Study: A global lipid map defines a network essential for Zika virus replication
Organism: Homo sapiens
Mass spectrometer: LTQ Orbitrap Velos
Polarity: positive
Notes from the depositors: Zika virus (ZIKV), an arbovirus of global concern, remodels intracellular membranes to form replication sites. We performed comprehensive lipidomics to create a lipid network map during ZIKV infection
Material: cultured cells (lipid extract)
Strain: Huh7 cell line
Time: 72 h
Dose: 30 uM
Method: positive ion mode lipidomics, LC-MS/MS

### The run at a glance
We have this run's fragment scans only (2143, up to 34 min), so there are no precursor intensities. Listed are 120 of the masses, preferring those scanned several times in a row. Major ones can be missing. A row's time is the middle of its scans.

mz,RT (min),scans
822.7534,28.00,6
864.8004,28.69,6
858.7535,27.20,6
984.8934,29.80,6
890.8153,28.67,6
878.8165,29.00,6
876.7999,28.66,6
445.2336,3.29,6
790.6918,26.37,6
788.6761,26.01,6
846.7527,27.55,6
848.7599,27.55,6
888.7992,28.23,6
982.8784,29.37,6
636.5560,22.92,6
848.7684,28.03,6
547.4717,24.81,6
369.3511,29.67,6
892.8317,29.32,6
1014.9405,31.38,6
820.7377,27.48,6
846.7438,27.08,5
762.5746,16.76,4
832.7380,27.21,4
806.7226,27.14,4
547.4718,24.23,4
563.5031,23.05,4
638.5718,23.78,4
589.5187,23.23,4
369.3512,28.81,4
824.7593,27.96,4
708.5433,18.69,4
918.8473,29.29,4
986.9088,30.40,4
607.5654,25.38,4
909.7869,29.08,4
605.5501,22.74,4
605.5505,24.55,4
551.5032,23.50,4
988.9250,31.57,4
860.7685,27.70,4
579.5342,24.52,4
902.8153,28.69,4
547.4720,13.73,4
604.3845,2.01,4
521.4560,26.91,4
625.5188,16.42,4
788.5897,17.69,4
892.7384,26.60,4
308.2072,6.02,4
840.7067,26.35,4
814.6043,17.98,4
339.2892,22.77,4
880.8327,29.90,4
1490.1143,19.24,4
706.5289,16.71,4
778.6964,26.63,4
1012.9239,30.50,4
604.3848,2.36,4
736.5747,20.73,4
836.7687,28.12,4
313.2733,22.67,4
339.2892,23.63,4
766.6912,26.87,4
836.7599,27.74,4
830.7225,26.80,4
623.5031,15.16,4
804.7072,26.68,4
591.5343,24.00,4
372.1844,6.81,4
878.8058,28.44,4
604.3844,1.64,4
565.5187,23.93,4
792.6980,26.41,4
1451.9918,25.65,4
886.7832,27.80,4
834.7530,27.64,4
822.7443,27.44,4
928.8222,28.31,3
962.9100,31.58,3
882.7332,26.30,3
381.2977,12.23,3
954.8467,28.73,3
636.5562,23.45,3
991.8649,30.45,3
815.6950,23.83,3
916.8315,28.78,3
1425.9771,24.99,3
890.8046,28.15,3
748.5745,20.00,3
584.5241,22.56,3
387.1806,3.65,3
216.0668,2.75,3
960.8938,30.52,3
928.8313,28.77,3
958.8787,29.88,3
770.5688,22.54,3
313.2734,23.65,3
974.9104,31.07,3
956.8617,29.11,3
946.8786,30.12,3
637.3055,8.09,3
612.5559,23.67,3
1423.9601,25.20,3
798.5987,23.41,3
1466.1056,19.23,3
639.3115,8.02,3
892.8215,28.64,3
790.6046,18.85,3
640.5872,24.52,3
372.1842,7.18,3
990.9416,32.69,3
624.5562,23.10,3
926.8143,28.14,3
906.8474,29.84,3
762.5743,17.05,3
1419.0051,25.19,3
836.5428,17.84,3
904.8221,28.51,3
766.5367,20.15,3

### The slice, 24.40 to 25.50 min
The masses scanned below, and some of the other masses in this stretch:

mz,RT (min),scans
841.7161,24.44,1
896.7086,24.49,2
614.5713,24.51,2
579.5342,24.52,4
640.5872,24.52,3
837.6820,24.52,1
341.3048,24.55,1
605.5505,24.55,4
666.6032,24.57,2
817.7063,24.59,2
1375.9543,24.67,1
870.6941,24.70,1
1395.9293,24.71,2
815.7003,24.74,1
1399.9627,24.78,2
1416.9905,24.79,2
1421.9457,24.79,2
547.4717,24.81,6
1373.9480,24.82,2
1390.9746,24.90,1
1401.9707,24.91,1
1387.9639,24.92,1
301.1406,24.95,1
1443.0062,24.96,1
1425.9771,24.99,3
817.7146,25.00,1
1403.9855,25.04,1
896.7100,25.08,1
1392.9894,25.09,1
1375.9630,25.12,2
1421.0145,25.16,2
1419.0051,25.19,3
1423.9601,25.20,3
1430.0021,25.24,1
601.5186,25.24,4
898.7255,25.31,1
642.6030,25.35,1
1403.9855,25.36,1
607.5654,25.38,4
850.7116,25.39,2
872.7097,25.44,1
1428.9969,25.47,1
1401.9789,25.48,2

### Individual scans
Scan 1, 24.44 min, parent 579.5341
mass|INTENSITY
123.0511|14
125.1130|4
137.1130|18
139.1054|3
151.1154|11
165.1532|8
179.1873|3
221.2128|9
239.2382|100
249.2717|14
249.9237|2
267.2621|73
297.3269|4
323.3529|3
The ion is C37H71O4+. A better scan would help confirm this.

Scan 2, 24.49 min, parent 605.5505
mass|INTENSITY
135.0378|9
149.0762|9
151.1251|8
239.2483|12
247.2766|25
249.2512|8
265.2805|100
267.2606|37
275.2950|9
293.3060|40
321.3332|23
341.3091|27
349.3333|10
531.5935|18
Ion formula probably C39H73O4+. Some main peaks are unassigned, so the spectrum may be mixed.

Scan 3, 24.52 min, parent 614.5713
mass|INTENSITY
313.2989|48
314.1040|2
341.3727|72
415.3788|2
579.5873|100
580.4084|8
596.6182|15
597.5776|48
Ion formula probably C37H76NO5+. A better scan would help confirm this. Some main peaks are unassigned, so the spectrum may be mixed.

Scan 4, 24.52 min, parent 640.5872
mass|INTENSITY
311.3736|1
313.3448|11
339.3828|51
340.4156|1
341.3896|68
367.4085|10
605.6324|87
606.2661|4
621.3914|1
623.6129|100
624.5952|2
Ion formula probably C39H78NO5+. Some main peaks are unassigned, so the spectrum may be mixed.

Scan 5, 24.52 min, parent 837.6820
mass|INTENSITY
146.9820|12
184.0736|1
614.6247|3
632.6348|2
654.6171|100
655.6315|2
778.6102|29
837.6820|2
Precursor loses C3H9N to 778.6102. Fragment formulas: 778.6102 C44H86NNaO6P+, 146.9820 C2H5NaO4P+. Likely the lipid SM 42:1;O2 (C47H95N2O6P, [M+Na]+). Confidence 0.83.

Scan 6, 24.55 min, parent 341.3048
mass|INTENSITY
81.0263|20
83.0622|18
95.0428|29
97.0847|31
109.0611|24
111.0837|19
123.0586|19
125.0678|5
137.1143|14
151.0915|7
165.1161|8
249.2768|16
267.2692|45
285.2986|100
Ion formula probably C21H41O3+. Some main peaks are unassigned, so the spectrum may be mixed.

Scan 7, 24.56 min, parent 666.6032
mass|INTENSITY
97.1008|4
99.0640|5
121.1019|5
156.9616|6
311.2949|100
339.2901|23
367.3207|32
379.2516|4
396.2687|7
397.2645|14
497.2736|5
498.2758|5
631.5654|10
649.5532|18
Fragment formulas: 367.3207 C23H43O3+, 311.2949 C20H39O2+. Fragments are those of a diacylglycerol. Mass fits DG 18:1_20:1, C41H76O5, as [M+NH4]+. Double-bond positions are not determined.

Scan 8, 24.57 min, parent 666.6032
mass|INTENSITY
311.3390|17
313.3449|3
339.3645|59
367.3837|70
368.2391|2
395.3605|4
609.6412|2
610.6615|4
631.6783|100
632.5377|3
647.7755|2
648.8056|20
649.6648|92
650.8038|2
The ion is C41H80NO5+. A better scan would help confirm this. Some main peaks are unassigned, so the spectrum may be mixed.

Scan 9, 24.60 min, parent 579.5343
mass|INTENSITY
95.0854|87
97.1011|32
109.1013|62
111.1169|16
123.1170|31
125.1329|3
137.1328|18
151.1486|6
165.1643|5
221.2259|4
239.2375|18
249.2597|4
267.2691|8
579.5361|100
Fragments: 123.1170 C9H15+, 109.1013 C8H13+, 97.1011 C7H13+, 95.0854 C7H11+. The ion is C37H71O4+. Confidence 1.00.

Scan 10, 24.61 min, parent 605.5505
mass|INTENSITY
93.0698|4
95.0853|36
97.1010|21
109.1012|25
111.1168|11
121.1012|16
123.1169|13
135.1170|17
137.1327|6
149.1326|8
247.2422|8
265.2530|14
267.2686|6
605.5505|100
Fragment formulas: 109.1012 C8H13+, 97.1010 C7H13+, 95.0853 C7H11+. The ion is C39H73O4+. Confidence 1.00.

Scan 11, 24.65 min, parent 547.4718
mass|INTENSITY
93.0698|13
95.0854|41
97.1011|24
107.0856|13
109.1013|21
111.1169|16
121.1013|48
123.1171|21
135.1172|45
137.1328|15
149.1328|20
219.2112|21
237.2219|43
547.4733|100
The ion is C35H63O4+. Confidence 0.97.

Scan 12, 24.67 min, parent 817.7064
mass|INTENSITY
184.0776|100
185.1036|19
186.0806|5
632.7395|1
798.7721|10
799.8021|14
Ion formula probably C47H96N2O6P+. What was isolated is the M+2 isotope of that ion.

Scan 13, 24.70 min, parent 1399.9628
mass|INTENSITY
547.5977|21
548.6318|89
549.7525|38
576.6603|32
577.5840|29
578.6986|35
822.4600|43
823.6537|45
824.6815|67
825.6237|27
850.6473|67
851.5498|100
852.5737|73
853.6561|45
Ion formula probably C77H141O17P2+. This ion alone may not settle the call. Some main peaks are unassigned, so the spectrum may be mixed.

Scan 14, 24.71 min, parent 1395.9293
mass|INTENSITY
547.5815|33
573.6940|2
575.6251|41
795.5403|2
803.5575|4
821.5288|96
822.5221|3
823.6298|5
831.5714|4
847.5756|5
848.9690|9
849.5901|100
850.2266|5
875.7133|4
Ion formula probably C75H138NaO17P2+. A better scan would help confirm this. Some main peaks are unassigned, so the spectrum may be mixed.

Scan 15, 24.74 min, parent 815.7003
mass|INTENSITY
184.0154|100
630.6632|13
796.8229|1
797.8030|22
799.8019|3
Likely the lipid SM 42:1;O2 (C47H96N2O6P, [M]+). Confidence 0.78.

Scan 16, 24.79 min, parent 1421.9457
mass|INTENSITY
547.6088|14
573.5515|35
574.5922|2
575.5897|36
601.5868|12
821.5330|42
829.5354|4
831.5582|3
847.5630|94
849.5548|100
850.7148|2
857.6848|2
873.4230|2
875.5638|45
Ion formula probably C77H140NaO17P2+. This ion alone may not settle the call. Some main peaks are unassigned, so the spectrum may be mixed.

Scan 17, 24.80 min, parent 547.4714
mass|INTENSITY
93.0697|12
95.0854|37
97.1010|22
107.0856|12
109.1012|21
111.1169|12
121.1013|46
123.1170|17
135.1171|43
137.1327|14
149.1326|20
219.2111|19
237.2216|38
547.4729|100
Assigned product ions: 237.2216 C16H29O+, 135.1171 C10H15+, 121.1013 C9H13+, 95.0854 C7H11+. Likely formula C35H64O5 ([M+H-H2O]+, ion C35H63O4+). Confidence 0.92.

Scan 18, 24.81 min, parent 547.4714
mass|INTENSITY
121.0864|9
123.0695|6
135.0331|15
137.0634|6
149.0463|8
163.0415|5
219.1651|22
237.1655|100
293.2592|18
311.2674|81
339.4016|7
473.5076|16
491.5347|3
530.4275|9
The ion is C35H63O4+. A better scan would help confirm this. Some main peaks are unassigned, so the spectrum may be mixed.

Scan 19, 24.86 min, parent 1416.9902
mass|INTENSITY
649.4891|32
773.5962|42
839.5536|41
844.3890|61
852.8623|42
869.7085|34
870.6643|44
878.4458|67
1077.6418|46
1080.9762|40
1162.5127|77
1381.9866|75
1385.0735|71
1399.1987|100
Ion formula probably C77H144NO17P2+. A better scan would help confirm this.

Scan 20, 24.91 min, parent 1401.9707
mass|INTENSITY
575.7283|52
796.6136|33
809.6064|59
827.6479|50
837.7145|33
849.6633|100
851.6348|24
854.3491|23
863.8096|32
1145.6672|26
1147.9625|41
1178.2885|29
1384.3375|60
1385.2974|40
Ion formula probably C77H143O17P2+. This ion alone may not settle the call.

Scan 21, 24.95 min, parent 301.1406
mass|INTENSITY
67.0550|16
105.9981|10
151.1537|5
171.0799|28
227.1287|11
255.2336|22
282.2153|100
Ion formula probably C16H22NaO4+. A better scan would help confirm this.

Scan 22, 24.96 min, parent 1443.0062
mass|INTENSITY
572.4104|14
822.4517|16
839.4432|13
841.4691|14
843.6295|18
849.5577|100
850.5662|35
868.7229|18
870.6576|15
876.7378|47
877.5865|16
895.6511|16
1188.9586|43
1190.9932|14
Ion formula probably C79H146NO17P2+. Some main peaks are unassigned, so the spectrum may be mixed.

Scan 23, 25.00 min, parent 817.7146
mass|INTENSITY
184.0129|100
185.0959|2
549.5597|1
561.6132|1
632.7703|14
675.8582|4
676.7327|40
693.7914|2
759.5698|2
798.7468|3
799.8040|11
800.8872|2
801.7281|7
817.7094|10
A weak lead: SM 42:0;O2, C47H97N2O6P, [M+H]+. This ion alone may not settle the call. Confidence 0.56.

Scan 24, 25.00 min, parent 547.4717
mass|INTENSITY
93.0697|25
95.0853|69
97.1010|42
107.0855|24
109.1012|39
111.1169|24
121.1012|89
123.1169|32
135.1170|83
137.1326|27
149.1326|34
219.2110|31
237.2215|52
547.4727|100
Peaks explained: 135.1170 C10H15+, 121.1012 C9H13+. Likely formula C35H64O5 ([M+H-H2O]+, ion C35H63O4+). Confidence 0.92.

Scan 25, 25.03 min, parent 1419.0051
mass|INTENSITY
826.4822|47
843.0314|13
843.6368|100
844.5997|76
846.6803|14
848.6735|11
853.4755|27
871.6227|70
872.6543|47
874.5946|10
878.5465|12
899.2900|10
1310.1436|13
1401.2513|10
Ion formula probably C77H146NO17P2+. Some main peaks are unassigned, so the spectrum may be mixed.

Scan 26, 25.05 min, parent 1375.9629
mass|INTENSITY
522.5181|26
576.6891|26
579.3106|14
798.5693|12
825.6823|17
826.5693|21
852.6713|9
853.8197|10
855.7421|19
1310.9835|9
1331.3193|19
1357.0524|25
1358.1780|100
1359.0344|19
Ion formula probably C75H141O17P2+. This ion alone may not settle the call.

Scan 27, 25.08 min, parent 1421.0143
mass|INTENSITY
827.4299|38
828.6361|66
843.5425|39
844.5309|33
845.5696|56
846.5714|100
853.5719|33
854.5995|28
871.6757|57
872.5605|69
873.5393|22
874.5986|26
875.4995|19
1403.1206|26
Ion formula probably C77H146NO17P2+. What was isolated is the M+2 isotope of that ion.

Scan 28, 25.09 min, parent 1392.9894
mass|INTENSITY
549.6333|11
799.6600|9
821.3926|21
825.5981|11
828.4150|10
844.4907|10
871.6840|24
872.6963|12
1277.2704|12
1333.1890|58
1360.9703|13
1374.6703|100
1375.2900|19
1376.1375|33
Ion formula probably C75H144NO17P2+. A better scan would help confirm this.

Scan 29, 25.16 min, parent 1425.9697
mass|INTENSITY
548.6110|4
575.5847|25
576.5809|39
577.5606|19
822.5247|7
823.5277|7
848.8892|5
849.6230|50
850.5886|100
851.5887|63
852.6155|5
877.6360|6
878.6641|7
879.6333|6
Ion formula probably C77H144NaO17P2+. A better scan would help confirm this. Some main peaks are unassigned, so the spectrum may be mixed.

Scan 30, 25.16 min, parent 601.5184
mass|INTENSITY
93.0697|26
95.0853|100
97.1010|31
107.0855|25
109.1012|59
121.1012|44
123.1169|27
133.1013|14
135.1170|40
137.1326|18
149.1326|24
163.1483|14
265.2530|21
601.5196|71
Fragment formulas: 121.1012 C9H13+, 109.1012 C8H13+, 95.0853 C7H11+. Likely formula C39H70O5 ([M+H-H2O]+, ion C39H69O4+). Confidence 0.83.

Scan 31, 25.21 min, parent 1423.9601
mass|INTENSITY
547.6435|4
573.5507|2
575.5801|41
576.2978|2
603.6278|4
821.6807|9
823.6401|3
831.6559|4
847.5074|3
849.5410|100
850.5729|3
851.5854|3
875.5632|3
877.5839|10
Ion formula probably C77H142NaO17P2+. A better scan would help confirm this. Some main peaks are unassigned, so the spectrum may be mixed.

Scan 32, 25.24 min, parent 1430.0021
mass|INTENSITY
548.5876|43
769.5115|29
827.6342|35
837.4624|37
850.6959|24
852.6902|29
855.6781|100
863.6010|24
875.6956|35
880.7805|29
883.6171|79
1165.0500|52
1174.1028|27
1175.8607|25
Ion formula probably C79H147O17P2+. This ion alone may not settle the call.

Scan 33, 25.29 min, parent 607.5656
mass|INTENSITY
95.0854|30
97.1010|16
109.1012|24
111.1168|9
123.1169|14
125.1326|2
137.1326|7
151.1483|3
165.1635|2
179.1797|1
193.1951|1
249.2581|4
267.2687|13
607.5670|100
Peaks explained: 109.1012 C8H13+, 95.0854 C7H11+. The ion is C39H75O4+. Confidence 1.00.

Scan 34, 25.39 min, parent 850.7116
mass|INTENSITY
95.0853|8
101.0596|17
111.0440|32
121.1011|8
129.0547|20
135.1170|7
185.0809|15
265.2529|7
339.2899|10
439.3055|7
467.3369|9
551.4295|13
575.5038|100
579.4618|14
Ion formula probably C51H96NO8+.

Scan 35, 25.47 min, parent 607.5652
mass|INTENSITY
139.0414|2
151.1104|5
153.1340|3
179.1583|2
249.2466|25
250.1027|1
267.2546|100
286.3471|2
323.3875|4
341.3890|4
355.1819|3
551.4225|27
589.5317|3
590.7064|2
The ion is C39H75O4+. A better scan would help confirm this.

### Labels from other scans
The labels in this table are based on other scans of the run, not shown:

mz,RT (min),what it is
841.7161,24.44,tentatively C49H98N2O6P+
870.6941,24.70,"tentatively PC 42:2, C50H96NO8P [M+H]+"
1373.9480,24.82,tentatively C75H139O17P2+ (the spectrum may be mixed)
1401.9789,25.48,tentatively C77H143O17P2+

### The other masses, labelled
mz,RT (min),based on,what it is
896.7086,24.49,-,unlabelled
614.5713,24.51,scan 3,tentatively C37H76NO5+ (the spectrum may be mixed)
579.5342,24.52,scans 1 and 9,probably C37H71O4+
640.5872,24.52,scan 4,tentatively C39H78NO5+ (the spectrum may be mixed)
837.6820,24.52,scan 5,"likely SM 42:1;O2, C47H95N2O6P [M+Na]+"
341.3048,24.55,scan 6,tentatively C21H41O3+ (the spectrum may be mixed)
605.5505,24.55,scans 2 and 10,tentatively C39H73O4+ (the spectrum may be mixed)
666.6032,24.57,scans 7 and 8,"DG 18:1_20:1, C41H76O5 [M+NH4]+"
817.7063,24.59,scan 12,perhaps an isotope peak of C47H96N2O6P+
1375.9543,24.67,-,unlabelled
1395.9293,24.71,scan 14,tentatively C75H138NaO17P2+ (the spectrum may be mixed)
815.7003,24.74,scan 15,"likely SM 42:1;O2, C47H96N2O6P [M]+"
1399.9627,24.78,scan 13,tentatively C77H141O17P2+ (the spectrum may be mixed)
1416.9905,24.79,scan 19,tentatively C77H144NO17P2+
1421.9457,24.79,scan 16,tentatively C77H140NaO17P2+ (the spectrum may be mixed)
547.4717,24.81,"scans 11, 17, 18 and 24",probably C35H64O5 [M+H-H2O]+
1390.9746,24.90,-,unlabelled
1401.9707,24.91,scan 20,tentatively C77H143O17P2+
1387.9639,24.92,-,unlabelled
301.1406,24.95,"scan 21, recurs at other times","tentatively C16H22NaO4+ (perhaps background, or a peak's tail)"
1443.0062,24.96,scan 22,tentatively C79H146NO17P2+ (the spectrum may be mixed)
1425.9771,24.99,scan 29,tentatively C77H144NaO17P2+ (the spectrum may be mixed)
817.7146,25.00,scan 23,"tentatively SM 42:0;O2, C47H97N2O6P [M+H]+"
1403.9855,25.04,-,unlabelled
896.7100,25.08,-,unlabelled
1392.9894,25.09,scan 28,tentatively C75H144NO17P2+
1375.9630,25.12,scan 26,tentatively C75H141O17P2+
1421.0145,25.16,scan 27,perhaps an isotope peak of C77H146NO17P2+
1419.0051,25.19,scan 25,tentatively C77H146NO17P2+ (the spectrum may be mixed)
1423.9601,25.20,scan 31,tentatively C77H142NaO17P2+ (the spectrum may be mixed)
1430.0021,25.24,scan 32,tentatively C79H147O17P2+
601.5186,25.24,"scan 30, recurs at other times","probably C39H70O5 [M+H-H2O]+ (perhaps background, or a peak's tail)"
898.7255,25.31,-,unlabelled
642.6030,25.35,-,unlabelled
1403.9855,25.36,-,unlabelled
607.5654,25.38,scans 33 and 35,C39H75O4+
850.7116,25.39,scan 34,tentatively C51H96NO8+
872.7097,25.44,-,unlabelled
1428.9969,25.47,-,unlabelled